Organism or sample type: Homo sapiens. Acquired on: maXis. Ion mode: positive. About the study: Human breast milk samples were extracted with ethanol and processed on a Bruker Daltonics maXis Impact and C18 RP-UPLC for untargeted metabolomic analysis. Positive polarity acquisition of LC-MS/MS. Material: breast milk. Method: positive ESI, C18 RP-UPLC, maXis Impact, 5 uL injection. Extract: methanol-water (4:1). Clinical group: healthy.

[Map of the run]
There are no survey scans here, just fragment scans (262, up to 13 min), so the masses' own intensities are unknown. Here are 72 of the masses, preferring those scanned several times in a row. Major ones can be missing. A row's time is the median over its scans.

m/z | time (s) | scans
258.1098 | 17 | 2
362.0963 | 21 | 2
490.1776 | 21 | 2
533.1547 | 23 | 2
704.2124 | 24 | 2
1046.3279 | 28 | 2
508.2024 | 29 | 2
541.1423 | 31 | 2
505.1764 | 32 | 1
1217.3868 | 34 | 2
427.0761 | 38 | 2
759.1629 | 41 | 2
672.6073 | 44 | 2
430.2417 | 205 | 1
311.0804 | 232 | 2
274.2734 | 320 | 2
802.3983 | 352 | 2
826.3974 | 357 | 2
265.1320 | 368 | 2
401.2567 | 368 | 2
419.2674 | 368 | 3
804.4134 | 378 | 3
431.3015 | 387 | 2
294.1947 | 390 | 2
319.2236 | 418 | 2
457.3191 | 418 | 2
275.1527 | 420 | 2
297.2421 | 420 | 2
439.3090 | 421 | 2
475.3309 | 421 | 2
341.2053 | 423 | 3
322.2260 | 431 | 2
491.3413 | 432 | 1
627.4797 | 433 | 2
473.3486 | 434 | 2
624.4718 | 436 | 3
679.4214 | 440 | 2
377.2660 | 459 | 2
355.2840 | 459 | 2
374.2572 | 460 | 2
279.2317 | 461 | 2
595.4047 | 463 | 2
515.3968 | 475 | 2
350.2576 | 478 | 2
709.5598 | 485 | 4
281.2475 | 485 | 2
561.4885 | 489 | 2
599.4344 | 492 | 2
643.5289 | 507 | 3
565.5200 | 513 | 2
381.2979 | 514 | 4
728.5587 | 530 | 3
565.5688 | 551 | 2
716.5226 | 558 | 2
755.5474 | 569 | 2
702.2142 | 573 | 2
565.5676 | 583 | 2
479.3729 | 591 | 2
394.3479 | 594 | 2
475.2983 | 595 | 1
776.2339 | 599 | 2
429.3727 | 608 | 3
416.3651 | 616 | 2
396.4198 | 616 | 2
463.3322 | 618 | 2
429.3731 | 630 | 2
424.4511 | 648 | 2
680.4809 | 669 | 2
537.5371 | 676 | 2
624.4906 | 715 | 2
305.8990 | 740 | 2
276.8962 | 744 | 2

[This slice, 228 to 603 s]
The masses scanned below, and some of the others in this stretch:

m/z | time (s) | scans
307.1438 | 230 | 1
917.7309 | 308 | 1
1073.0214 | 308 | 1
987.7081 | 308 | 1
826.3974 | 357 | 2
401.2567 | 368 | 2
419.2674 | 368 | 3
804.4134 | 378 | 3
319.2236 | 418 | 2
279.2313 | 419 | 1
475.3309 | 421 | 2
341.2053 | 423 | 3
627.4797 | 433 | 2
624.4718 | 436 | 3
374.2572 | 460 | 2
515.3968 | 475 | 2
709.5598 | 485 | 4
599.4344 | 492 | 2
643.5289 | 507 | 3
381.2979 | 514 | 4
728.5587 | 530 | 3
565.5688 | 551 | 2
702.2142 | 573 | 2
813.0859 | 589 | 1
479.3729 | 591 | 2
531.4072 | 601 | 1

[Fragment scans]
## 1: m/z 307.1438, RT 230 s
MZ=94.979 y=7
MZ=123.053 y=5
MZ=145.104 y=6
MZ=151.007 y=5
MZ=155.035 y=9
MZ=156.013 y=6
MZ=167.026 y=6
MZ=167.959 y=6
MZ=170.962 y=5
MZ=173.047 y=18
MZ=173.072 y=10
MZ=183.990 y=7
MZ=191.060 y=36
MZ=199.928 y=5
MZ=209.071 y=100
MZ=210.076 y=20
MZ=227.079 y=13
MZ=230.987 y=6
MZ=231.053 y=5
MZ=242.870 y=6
Tentative formulas, best first: C19H19N2O2+ 0.39. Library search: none.

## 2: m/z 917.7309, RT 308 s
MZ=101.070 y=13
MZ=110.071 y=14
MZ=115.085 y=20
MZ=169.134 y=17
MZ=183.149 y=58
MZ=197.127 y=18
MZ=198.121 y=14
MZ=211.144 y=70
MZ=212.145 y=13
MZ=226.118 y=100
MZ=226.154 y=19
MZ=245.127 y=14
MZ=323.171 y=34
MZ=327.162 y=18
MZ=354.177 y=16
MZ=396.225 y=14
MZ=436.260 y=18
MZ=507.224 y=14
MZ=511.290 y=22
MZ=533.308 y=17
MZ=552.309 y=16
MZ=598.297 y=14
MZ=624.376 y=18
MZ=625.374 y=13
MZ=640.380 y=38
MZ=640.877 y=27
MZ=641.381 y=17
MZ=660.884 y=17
Fragments with one fitting formula: 169.134 C9H17N2O+, 110.071 C5H8N3+. Formula: undetermined. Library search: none.

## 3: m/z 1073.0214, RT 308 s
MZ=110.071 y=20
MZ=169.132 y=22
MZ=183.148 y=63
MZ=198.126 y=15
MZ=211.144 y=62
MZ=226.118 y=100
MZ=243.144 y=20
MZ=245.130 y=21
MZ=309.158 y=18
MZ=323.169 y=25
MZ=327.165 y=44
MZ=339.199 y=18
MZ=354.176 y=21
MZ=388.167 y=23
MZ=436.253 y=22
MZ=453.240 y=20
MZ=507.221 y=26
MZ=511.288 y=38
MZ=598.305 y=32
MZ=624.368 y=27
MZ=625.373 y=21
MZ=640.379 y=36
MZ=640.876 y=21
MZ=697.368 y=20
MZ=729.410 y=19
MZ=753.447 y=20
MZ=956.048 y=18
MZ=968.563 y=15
Ion formula probably C69H134NO6+. Much of the strong signal is not assigned to this ion.

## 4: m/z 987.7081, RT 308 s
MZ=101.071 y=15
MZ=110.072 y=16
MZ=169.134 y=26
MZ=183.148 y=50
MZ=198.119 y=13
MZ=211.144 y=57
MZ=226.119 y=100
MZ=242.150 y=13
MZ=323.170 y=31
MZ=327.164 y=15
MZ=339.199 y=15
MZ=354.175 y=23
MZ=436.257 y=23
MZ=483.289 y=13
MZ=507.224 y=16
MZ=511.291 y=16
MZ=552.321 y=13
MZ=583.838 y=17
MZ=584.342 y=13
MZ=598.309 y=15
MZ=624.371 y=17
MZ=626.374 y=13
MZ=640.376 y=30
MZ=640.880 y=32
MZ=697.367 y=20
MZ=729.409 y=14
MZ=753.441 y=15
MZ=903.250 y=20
Fragments with one fitting formula: 169.134 C9H17N2O+, 101.071 C4H9N2O+. Formula: undetermined. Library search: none.

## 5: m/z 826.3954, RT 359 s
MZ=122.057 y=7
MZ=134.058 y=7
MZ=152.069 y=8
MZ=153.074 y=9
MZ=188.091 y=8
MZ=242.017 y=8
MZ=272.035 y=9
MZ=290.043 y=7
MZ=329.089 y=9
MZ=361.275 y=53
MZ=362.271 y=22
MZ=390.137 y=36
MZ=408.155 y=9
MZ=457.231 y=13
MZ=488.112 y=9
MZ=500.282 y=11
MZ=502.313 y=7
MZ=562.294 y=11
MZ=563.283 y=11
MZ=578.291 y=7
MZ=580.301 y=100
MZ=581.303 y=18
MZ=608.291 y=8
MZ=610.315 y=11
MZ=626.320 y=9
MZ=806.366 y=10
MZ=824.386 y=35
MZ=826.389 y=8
Formula: undetermined. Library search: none.

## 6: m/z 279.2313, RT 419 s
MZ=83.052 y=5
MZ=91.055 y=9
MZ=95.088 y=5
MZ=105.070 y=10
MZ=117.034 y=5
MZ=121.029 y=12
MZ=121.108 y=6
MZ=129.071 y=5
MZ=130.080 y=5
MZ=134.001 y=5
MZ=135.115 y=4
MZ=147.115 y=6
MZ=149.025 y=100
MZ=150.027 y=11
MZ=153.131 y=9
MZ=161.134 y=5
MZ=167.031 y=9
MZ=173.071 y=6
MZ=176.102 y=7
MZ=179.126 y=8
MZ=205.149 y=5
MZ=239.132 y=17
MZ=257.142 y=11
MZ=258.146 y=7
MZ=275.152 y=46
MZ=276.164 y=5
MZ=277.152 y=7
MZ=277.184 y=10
Ion formula probably C18H31O2+. Much of the strong signal is not assigned to this ion.

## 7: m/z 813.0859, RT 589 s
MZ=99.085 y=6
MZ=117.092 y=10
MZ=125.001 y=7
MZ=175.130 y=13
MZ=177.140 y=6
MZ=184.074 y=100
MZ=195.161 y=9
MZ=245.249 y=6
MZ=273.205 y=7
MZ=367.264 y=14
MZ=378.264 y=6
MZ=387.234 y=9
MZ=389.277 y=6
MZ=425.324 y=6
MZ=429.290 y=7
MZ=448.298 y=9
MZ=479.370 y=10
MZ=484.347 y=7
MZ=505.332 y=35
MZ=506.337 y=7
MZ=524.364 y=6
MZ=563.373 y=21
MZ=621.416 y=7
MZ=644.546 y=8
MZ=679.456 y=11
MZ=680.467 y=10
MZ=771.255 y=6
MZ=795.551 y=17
Fragments with one fitting formula: 117.092 C6H13O2+. Formula: undetermined. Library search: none.

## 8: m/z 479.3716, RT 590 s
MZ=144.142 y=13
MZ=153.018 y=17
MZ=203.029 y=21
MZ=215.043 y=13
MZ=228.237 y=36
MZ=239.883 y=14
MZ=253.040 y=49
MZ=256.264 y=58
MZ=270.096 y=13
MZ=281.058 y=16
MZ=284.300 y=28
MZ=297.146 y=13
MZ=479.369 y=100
Ion formula probably C27H52NaO5+. This ion alone may not settle the call. Much of the strong signal is not assigned to this ion.

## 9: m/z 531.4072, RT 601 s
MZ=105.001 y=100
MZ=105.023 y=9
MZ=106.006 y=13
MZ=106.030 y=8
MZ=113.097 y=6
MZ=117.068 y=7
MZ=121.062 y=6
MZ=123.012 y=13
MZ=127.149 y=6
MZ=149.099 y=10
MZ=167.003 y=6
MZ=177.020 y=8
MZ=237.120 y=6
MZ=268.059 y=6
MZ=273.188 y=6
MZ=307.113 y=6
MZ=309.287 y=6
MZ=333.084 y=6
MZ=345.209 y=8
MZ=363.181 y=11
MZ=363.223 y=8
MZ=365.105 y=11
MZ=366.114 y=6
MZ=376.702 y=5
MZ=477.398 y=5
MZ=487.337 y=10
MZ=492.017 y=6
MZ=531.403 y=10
C30H59O5S+; most likely C30H58O5S as [M+H]+. No structure assigned. Estimated probability 0.81. Class: Carboxylic acids and derivatives.
Peak assignments: 531.403 C30H59O5S+ precursor; 477.398 C27H57O4S+ loss of C3H2O; 345.209 C18H33O4S+; 273.188 C15H29O2S+; 149.099 C7H17OS+; 127.149 C9H19+; 113.097 C7H13O+; 105.001 C3H5O2S+

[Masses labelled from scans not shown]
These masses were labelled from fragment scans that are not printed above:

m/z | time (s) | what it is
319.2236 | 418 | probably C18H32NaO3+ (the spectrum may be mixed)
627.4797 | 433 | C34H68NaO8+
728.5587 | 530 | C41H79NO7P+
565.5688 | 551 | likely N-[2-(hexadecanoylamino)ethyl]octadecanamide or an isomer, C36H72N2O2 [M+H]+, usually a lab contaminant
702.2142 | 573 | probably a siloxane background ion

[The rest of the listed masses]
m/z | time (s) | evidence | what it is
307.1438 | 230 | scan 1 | unknown
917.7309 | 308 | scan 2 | unknown
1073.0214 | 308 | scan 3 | tentatively C69H134NO6+ (the spectrum may be mixed)
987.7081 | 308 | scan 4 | unknown
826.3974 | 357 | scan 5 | unknown
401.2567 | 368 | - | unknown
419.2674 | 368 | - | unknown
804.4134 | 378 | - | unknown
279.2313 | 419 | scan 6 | tentatively C18H31O2+ (the spectrum may be mixed)
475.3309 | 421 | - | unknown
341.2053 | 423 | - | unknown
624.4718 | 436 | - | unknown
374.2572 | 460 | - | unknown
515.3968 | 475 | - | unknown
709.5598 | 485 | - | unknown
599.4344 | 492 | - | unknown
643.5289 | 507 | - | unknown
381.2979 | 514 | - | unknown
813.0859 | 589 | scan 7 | unknown
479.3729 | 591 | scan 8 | tentatively C27H52NaO5+ (the spectrum may be mixed)
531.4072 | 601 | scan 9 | probably C30H58O5S [M+H]+